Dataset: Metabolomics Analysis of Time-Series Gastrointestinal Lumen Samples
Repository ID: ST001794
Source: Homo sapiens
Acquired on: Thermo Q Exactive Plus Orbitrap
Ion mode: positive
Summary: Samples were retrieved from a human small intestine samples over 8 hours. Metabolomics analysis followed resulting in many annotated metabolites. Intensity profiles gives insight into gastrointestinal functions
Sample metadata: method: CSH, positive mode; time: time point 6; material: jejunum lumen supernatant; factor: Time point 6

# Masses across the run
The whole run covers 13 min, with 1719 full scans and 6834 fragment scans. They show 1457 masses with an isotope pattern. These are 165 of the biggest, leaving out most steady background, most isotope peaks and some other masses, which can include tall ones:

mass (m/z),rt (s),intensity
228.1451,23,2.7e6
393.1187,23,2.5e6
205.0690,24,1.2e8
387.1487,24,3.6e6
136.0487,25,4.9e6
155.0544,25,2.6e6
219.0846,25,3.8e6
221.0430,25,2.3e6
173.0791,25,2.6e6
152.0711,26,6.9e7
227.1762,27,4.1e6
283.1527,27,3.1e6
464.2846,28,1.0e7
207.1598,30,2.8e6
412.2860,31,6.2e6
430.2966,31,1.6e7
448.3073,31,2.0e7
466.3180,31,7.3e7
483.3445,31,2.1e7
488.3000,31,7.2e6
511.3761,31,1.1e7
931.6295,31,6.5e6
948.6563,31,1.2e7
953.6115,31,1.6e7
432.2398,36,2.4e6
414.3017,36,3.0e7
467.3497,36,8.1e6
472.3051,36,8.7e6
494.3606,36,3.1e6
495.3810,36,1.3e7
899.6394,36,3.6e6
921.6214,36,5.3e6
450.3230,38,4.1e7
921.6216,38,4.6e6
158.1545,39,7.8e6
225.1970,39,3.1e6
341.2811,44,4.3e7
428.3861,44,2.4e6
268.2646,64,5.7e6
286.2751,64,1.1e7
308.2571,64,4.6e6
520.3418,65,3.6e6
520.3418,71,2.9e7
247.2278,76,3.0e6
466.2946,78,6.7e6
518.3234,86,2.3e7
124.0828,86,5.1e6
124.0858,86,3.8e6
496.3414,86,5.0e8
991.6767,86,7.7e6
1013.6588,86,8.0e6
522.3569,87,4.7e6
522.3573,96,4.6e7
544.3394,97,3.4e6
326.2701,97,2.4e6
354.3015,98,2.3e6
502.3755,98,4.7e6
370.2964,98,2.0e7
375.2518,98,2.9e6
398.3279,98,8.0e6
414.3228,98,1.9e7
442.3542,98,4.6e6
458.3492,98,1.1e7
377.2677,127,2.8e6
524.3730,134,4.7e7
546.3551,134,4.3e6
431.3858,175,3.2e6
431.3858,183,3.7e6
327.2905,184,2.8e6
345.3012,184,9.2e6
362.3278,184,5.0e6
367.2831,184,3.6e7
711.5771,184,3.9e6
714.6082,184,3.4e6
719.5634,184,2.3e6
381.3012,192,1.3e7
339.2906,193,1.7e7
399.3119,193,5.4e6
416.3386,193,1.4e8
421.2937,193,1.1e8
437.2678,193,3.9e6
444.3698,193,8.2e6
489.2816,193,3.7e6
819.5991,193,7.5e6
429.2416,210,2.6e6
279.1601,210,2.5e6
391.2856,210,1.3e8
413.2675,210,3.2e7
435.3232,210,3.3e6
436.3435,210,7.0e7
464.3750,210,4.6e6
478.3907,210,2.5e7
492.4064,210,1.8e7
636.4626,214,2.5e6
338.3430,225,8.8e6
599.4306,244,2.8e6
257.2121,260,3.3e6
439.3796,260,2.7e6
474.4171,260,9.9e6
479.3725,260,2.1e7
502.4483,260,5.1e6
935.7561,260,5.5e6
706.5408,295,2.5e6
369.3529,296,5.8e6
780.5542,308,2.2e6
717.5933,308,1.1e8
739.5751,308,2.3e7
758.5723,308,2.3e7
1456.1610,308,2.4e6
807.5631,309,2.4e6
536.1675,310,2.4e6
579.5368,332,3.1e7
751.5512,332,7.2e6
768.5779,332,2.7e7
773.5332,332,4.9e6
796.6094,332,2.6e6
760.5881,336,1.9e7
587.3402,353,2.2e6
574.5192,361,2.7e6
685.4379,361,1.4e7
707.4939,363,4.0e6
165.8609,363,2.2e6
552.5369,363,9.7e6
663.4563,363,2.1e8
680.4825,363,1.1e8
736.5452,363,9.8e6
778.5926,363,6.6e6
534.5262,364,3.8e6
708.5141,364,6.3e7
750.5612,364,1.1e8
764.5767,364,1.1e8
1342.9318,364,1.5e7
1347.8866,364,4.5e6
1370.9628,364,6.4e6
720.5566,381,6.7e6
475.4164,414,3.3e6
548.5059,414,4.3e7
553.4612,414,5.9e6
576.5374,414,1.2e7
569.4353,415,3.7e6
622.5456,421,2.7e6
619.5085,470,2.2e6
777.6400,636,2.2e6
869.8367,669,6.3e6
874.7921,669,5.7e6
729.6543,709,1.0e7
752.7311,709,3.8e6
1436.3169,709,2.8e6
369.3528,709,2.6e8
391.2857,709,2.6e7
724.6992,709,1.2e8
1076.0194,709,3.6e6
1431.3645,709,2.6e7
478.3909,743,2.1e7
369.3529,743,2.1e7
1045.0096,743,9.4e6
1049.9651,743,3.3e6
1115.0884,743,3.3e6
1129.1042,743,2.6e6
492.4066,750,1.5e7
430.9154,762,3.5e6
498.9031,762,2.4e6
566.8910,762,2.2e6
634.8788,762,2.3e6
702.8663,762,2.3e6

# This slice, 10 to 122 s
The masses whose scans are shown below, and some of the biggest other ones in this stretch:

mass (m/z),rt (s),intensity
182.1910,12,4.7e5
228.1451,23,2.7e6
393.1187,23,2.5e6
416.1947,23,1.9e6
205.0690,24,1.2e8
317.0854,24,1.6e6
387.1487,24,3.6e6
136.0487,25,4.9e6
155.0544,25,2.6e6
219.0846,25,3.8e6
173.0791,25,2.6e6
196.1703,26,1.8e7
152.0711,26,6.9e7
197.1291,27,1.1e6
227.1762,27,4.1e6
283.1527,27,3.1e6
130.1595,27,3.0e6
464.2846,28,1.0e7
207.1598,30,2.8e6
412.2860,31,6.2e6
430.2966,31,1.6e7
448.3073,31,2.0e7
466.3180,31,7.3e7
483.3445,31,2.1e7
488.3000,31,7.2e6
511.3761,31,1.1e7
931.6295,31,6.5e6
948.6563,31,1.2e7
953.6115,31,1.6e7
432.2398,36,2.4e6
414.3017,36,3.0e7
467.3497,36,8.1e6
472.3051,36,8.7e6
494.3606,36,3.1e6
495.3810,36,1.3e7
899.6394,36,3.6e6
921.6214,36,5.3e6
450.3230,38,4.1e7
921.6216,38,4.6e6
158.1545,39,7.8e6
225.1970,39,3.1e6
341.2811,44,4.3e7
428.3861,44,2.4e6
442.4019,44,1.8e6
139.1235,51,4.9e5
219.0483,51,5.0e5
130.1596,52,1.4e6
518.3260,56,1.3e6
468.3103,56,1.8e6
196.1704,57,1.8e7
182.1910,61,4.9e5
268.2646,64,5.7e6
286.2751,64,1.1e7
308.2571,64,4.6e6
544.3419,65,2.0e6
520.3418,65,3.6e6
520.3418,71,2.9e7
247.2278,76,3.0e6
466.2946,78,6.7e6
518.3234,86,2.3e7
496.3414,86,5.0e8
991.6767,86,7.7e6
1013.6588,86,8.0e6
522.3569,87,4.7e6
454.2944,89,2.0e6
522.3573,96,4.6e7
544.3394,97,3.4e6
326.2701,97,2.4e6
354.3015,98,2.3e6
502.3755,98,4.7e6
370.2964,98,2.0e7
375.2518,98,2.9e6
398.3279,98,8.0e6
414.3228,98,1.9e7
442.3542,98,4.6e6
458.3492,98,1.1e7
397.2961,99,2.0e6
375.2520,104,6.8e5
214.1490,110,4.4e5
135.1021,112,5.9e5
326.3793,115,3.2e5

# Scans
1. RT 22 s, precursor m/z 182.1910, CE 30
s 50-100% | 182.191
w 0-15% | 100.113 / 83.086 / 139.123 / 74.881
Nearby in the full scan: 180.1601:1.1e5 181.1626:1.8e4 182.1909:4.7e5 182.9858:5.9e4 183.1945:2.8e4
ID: Ion formula C12H24N+; adduct and structure open. (p = 1.00).
Annotated peaks: 83.086 = C6H11+ (loss of C6H13N); 100.113 = C6H14N+ (loss of C6H10); 182.191 = C12H24N+ (precursor)

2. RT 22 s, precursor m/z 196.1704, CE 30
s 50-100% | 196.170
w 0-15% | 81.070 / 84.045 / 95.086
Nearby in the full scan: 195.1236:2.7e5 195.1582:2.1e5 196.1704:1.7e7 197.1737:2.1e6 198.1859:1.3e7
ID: Ion formula C12H22NO+; adduct and structure open. (p = 1.00).
Annotated peaks: 81.070 = C6H9+; 84.045 = C4H6NO+; 95.086 = C7H11+; 196.170 = C12H22NO+ (precursor)

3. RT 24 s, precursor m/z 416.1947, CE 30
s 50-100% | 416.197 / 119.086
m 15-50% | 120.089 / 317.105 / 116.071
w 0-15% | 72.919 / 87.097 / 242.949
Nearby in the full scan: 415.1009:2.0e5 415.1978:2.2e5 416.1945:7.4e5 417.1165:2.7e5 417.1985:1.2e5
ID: By mass alone: 119.086 C9H11+, 116.071 C5H10NO2+. No confident formula. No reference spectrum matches.

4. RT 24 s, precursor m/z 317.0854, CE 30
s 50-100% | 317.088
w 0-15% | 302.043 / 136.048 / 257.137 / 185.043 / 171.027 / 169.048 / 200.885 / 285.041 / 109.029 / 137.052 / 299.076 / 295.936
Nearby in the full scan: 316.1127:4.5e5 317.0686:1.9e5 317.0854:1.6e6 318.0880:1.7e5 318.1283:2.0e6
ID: Precursor loses H2O to 299.076, C5H8O4 to 185.043, C6H10O4 to 171.027. By mass alone: 109.029 C6H5O2+. No confident formula. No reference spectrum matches.

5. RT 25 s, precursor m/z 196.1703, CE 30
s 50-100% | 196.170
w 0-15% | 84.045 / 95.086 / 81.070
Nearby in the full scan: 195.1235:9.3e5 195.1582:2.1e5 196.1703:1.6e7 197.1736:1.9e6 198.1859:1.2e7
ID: Ion formula C12H22NO+; adduct and structure open. (p = 1.00).
Annotated peaks: 81.070 = C6H9+; 84.045 = C4H6NO+; 95.086 = C7H11+; 196.170 = C12H22NO+ (precursor)

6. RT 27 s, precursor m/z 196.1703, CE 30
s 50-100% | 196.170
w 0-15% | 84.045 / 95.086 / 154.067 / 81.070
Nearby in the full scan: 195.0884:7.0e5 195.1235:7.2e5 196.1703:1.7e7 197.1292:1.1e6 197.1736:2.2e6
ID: Ion formula C12H22NO+; adduct and structure open. (p = 0.99).
Annotated peaks: 81.070 = C6H9+; 84.045 = C4H6NO+; 95.086 = C7H11+; 196.170 = C12H22NO+ (precursor)

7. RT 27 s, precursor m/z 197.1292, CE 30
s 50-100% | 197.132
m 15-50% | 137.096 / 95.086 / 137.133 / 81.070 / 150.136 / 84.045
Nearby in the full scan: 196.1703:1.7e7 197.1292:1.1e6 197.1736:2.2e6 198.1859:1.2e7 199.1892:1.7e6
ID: Best ion formula, uncertain: C10H17N2O2+. (p = 0.89) The spectrum may be mixed.
Annotated peaks: 81.070 = C6H9+; 84.045 = C4H6NO+; 95.086 = C7H11+; 137.096 = C9H13O+ (loss of CH4N2O)
Structure candidates for C10H16N2O2 [M+H]+, most likely first: 2-amino-N-(2'-(cyclohex-2''-enyl)acetyl)acetimide, NCC(=O)NC(=O)CC1C=CCCC1 11%; not listed 89%

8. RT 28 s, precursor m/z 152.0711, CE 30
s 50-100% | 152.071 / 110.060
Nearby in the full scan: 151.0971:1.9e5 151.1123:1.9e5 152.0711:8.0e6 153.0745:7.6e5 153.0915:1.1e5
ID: Ion formula C8H10NO2+; adduct and structure open. May be an in-source fragment. (p = 1.00).
Annotated peaks: 110.060 = C6H8NO+ (loss of C2H2O); 152.071 = C8H10NO2+ (precursor)

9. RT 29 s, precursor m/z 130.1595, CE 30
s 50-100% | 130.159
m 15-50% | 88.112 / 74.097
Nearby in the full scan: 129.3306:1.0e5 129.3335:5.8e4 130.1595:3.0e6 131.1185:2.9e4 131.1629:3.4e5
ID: Ion formula C8H20N+; adduct and structure open. (p = 1.00).
Annotated peaks: 74.097 = C4H12N+ (loss of C4H8); 88.112 = C5H14N+ (loss of C3H6); 130.159 = C8H20N+ (precursor)

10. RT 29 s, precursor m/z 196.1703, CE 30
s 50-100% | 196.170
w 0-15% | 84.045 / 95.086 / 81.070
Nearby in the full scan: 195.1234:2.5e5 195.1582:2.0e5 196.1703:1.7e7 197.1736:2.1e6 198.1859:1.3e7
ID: Ion formula C12H22NO+; adduct and structure open. (p = 1.00).
Annotated peaks: 81.070 = C6H9+; 84.045 = C4H6NO+; 95.086 = C7H11+; 196.170 = C12H22NO+ (precursor)

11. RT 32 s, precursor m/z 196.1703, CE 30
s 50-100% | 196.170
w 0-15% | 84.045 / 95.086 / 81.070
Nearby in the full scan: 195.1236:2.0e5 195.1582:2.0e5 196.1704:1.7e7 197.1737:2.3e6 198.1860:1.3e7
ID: Ion formula C12H22NO+; adduct and structure open. (p = 1.00).
Annotated peaks: 81.070 = C6H9+; 84.045 = C4H6NO+; 95.086 = C7H11+; 196.170 = C12H22NO+ (precursor)

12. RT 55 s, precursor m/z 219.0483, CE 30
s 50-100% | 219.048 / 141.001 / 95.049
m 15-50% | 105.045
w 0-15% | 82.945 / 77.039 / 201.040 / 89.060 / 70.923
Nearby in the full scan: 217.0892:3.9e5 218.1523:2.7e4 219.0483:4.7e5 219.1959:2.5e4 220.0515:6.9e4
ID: Ion formula C12H11O2S+; adduct and structure open. (p = 1.00). Class: Benzene and substituted derivatives.
Annotated peaks: 77.039 = C6H5+; 95.049 = C6H7O+; 141.001 = C6H5O2S+ (loss of C6H6); 219.048 = C12H11O2S+ (precursor)

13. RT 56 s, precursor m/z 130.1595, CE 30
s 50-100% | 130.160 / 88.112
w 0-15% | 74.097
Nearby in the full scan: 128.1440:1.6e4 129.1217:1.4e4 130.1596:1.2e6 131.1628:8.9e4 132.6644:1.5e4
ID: Ion formula C8H20N+; adduct and structure open. (p = 1.00).
Annotated peaks: 74.097 = C4H12N+ (loss of C4H8); 88.112 = C5H14N+ (loss of C3H6); 130.160 = C8H20N+ (precursor)

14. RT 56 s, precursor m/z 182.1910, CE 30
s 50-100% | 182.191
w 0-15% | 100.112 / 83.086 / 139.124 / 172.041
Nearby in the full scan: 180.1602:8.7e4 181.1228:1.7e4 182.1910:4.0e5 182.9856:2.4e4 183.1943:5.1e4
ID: Ion formula C12H24N+; adduct and structure open. (p = 1.00).
Annotated peaks: 83.086 = C6H11+ (loss of C6H13N); 100.112 = C6H14N+ (loss of C6H10); 182.191 = C12H24N+ (precursor)

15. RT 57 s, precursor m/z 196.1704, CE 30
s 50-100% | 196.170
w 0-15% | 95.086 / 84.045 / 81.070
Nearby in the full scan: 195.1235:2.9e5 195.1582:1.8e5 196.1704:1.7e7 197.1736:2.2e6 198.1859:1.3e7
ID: Ion formula C12H22NO+; adduct and structure open. (p = 1.00).
Annotated peaks: 81.070 = C6H9+; 84.045 = C4H6NO+; 95.086 = C7H11+; 196.170 = C12H22NO+ (precursor)

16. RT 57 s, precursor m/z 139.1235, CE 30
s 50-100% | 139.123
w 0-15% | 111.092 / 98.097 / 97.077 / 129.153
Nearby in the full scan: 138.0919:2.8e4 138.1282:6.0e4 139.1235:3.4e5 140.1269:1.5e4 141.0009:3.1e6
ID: Ion formula C8H15N2+; adduct and structure open. (p = 0.99).
Annotated peaks: 97.077 = C5H9N2+ (loss of C3H6); 98.097 = C6H12N+ (loss of C2H3N); 111.092 = C6H11N2+ (loss of C2H4); 139.123 = C8H15N2+ (precursor)

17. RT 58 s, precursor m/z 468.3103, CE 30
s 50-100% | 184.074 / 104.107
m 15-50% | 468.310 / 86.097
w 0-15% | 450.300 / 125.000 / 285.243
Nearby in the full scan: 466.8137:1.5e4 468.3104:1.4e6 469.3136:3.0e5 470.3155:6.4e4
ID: lysophosphatidylcholine; LPC 14:0; C22H46NO7P; [M+H]+.
Annotated peaks: 86.097 = C5H12N+; 104.107 = C5H14NO+; 125.000 = C2H6O4P+; 184.074 = C5H15NO4P+; 450.300 = C22H45NO6P+ (loss of H2O); 468.310 = C22H47NO7P+ (precursor)

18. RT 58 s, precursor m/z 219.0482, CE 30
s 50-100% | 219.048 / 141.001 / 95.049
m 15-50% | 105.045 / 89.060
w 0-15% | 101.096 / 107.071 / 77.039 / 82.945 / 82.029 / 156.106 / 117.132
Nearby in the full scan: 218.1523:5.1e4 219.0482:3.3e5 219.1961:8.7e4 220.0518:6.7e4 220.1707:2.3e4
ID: Ion formula C12H11O2S+; adduct and structure open. (p = 1.00).
Annotated peaks: 77.039 = C6H5+; 95.049 = C6H7O+; 141.001 = C6H5O2S+ (loss of C6H6); 219.048 = C12H11O2S+ (precursor)

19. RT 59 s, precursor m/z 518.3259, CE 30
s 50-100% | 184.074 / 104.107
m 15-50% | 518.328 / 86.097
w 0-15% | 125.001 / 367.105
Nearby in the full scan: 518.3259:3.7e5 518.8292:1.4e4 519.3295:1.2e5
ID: LPC 18:3, C26H48NO7P, [M+H]+; lysophosphatidylcholine by its class-specific fragments.
Annotated peaks: 86.097 = C5H12N+; 104.107 = C5H14NO+; 125.001 = C2H6O4P+; 184.074 = C5H15NO4P+; 518.328 = C26H49NO7P+ (precursor)

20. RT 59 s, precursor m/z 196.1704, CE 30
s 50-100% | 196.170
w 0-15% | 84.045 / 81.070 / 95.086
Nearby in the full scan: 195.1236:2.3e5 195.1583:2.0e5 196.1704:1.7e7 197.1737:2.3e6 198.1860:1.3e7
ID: Ion formula C12H22NO+; adduct and structure open. (p = 1.00).
Annotated peaks: 81.070 = C6H9+; 84.045 = C4H6NO+; 95.086 = C7H11+; 196.170 = C12H22NO+ (precursor)

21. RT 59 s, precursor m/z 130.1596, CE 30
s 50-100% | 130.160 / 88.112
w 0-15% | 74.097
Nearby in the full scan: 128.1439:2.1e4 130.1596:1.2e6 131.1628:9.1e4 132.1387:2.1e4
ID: Ion formula C8H20N+; adduct and structure open. (p = 1.00).
Annotated peaks: 74.097 = C4H12N+ (loss of C4H8); 88.112 = C5H14N+ (loss of C3H6); 130.160 = C8H20N+ (precursor)

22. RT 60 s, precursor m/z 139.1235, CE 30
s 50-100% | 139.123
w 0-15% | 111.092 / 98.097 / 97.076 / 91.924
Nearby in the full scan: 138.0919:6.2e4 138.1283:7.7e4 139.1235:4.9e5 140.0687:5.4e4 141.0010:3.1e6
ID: Ion formula C8H15N2+; adduct and structure open. (p = 1.00).
Annotated peaks: 97.076 = C5H9N2+ (loss of C3H6); 98.097 = C6H12N+ (loss of C2H3N); 111.092 = C6H11N2+ (loss of C2H4); 139.123 = C8H15N2+ (precursor)

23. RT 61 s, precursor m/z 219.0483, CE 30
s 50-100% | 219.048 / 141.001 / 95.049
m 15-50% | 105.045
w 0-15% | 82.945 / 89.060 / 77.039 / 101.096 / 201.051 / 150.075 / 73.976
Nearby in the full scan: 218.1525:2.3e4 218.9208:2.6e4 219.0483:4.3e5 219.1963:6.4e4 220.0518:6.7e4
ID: Ion formula C12H11O2S+; adduct and structure open. (p = 1.00).
Annotated peaks: 77.039 = C6H5+; 95.049 = C6H7O+; 141.001 = C6H5O2S+ (loss of C6H6); 219.048 = C12H11O2S+ (precursor)

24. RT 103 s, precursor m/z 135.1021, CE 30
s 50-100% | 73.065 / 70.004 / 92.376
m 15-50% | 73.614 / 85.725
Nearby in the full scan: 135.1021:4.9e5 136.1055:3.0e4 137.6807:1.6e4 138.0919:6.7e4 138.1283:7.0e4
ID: Ion formula C6H15O3+; adduct and structure open. This scan alone may not settle the call.

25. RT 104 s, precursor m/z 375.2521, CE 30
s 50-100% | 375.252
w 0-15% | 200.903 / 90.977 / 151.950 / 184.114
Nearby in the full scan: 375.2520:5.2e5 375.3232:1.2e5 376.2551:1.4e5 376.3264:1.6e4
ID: Ion formula C21H36NaO4+; adduct and structure open. This ion alone may not settle the call.

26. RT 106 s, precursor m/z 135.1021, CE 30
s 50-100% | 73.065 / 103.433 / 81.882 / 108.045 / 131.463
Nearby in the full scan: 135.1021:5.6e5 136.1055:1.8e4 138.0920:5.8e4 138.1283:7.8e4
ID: Likely formula C6H14O3 ([M+H]+, ion C6H15O3+). Some main peaks are unassigned, so the spectrum may be mixed.

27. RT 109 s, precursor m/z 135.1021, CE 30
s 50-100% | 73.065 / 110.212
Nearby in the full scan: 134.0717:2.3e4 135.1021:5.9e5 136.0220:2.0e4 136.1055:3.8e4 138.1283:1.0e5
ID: [M+H]+ of C6H14O3, probably 2-(2-Ethoxyethoxy)ethanol, CCOCCOCCO. This scan alone may not settle the call. (p = 0.76).
Annotated peaks: 73.065 = C4H9O+ from *CCOCC
Structure candidates for C6H14O3 [M+H]+, most likely first: 2-(2-Ethoxyethoxy)ethanol, CCOCCOCCO 76%; not listed 24%

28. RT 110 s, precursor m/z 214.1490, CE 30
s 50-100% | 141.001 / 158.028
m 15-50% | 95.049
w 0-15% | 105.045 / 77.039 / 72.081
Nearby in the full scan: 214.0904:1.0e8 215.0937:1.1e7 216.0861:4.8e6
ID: No confident formula. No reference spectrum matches. The spectrum may be mixed.

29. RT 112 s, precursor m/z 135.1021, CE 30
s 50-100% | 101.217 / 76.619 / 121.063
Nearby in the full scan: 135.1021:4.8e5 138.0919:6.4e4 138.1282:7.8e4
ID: Ion formula C6H15O3+; adduct and structure open. This scan alone may not settle the call. Some main peaks are unassigned, so the spectrum may be mixed.

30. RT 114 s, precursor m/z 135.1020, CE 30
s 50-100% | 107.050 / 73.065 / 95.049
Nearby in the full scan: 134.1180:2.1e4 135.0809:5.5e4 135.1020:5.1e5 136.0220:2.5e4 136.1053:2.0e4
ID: Likely formula C6H14O3 ([M+H]+, ion C6H15O3+).

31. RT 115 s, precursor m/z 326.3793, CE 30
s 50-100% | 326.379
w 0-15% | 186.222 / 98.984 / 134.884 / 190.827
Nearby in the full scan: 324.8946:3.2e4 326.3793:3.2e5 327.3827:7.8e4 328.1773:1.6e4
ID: Likely formula C22H48N ([M]+, ion C22H48N+).

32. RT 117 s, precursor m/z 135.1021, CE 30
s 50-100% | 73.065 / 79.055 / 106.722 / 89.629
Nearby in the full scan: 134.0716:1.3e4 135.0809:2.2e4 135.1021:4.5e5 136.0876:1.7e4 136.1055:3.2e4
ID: Likely formula C6H14O3 ([M+H]+, ion C6H15O3+).

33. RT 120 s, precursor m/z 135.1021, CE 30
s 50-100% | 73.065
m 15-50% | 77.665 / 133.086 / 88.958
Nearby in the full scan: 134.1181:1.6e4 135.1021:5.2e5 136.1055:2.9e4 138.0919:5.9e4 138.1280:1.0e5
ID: Likely formula C6H14O3 ([M+H]+, ion C6H15O3+).

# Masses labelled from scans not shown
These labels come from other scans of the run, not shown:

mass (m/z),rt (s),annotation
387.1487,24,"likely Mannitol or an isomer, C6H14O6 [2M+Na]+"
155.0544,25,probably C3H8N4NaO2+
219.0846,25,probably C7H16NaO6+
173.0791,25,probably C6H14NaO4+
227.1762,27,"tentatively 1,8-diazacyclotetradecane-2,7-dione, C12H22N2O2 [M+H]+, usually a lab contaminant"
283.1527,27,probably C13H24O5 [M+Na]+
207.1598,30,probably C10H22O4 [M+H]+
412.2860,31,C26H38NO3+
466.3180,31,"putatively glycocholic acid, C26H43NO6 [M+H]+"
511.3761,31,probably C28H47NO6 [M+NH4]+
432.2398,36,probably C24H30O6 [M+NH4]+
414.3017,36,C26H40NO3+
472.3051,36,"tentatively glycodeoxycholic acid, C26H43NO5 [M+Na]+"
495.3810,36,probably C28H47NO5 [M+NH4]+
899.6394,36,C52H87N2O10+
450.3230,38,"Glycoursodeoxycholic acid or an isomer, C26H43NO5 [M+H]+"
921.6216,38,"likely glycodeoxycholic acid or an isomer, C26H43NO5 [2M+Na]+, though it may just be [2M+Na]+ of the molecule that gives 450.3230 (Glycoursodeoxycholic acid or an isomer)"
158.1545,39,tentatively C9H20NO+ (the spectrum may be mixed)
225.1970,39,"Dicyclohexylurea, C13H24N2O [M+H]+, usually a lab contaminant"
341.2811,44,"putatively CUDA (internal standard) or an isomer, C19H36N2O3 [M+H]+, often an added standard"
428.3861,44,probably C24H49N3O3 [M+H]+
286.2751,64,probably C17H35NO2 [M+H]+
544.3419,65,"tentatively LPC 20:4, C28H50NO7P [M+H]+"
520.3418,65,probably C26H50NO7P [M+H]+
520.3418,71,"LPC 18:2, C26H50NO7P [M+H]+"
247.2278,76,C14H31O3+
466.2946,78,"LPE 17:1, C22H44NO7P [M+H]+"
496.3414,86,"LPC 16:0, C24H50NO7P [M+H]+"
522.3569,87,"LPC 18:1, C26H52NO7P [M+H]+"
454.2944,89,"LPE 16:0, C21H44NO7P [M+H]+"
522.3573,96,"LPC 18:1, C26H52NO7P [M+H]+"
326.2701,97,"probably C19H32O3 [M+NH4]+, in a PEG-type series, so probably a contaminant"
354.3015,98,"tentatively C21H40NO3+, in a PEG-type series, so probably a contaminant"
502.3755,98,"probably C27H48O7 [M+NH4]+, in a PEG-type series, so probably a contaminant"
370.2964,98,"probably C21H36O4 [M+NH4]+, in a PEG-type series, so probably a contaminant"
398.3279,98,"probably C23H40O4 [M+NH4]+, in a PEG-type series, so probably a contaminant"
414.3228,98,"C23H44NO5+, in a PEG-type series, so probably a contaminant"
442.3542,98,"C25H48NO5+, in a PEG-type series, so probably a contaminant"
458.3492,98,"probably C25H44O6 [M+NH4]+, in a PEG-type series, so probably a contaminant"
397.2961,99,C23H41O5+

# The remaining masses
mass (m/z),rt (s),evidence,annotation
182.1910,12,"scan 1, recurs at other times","C12H24N+ (perhaps background, or a peak's tail)"
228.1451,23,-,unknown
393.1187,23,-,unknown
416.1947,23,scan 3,unknown
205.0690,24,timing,probably [M+Na]+ of the molecule that gives 387.1487 (likely Mannitol or an isomer)
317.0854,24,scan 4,unknown
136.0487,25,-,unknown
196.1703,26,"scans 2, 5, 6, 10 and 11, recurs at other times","C12H22NO+ (perhaps background, or a peak's tail)"
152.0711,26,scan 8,C8H10NO2+
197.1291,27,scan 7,tentatively C10H17N2O2+ (the spectrum may be mixed)
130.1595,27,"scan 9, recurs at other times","C8H20N+ (perhaps background, or a peak's tail)"
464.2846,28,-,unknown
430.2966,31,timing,probably [M+H-2H2O]+ of the molecule that gives 466.3180 (putatively glycocholic acid)
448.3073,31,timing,probably [M+H-H2O]+ of the molecule that gives 466.3180 (putatively glycocholic acid)
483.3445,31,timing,probably [M+NH4]+ of the molecule that gives 466.3180 (putatively glycocholic acid)
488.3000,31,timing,probably [M+Na]+ of the molecule that gives 466.3180 (putatively glycocholic acid)
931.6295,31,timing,probably [2M+H]+ of the molecule that gives 466.3180 (putatively glycocholic acid)
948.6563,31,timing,probably [2M+NH4]+ of the molecule that gives 466.3180 (putatively glycocholic acid)
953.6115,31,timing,probably [2M+Na]+ of the molecule that gives 466.3180 (putatively glycocholic acid)
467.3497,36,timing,probably [M+NH4]+ of the molecule that gives 472.3051 (tentatively glycodeoxycholic acid)
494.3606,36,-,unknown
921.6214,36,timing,probably [2M+Na]+ of the molecule that gives 472.3051 (tentatively glycodeoxycholic acid)
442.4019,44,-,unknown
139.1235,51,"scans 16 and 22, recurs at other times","C8H15N2+ (perhaps background, or a peak's tail)"
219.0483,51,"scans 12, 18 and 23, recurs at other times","C12H11O2S+ (perhaps background, or a peak's tail)"
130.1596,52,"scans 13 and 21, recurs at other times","C8H20N+ (perhaps background, or a peak's tail)"
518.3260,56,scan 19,"LPC 18:3, C26H48NO7P [M+H]+"
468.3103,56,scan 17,"LPC 14:0, C22H46NO7P [M+H]+"
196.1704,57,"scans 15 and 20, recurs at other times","C12H22NO+ (perhaps background, or a peak's tail)"
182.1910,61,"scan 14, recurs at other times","C12H24N+ (perhaps background, or a peak's tail)"
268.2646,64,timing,probably [M+H-H2O]+ of the molecule that gives 286.2751 (C17H35NO2)
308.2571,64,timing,probably [M+Na]+ of the molecule that gives 286.2751 (C17H35NO2)
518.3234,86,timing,probably [M+Na]+ of the molecule that gives 496.3414 (LPC 16:0)
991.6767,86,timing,probably [2M+H]+ of the molecule that gives 496.3414 (LPC 16:0)
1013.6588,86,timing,probably [2M+Na]+ of the molecule that gives 496.3414 (LPC 16:0)
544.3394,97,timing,probably [M+Na]+ of the molecule that gives 522.3573 (LPC 18:1)
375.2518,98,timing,"probably [M+Na]+ of the molecule that gives 370.2964 (C21H36O4), in a PEG-type series, so probably a contaminant"
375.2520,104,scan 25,probably C21H36NaO4+
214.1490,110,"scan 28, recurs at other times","unknown (perhaps background, or a peak's tail)"
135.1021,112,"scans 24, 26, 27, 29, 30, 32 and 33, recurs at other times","likely 2-(2-Ethoxyethoxy)ethanol, C6H14O3 [M+H]+, usually a lab contaminant (perhaps background, or a peak's tail)"
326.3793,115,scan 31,probably C22H48N [M]+

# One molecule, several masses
- At 24 s, 2 masses probably come from one molecule, likely Mannitol or an isomer (C6H14O6): 387.1487 [2M+Na]+ and 205.0690 [M+Na]+.
- At 31 s, 8 masses probably come from one molecule, putatively glycocholic acid (C26H43NO6): 466.3180 [M+H]+, 488.3000 [M+Na]+, 483.3445 [M+NH4]+, 448.3073 [M+H-H2O]+, 430.2966 [M+H-2H2O]+, 931.6295 [2M+H]+, 953.6115 [2M+Na]+ and 948.6563 [2M+NH4]+.
- At 36 s, 3 masses probably come from one molecule, tentatively glycodeoxycholic acid (C26H43NO5): 472.3051 [M+Na]+, 467.3497 [M+NH4]+ and 921.6214 [2M+Na]+.
- At 64 s, 3 masses probably come from one molecule, C17H35NO2: 286.2751 [M+H]+, 308.2571 [M+Na]+ and 268.2646 [M+H-H2O]+.
- At 86 s, 4 masses probably come from one molecule, LPC 16:0 (C24H50NO7P): 496.3414 [M+H]+, 518.3234 [M+Na]+, 991.6767 [2M+H]+ and 1013.6588 [2M+Na]+.
- At 96 s, 2 masses probably come from one molecule, LPC 18:1 (C26H52NO7P): 522.3573 [M+H]+ and 544.3394 [M+Na]+.
- At 98 s, 2 masses probably come from one molecule, C21H36O4, in a PEG-type series, so probably a contaminant: 370.2964 [M+NH4]+ and 375.2518 [M+Na]+.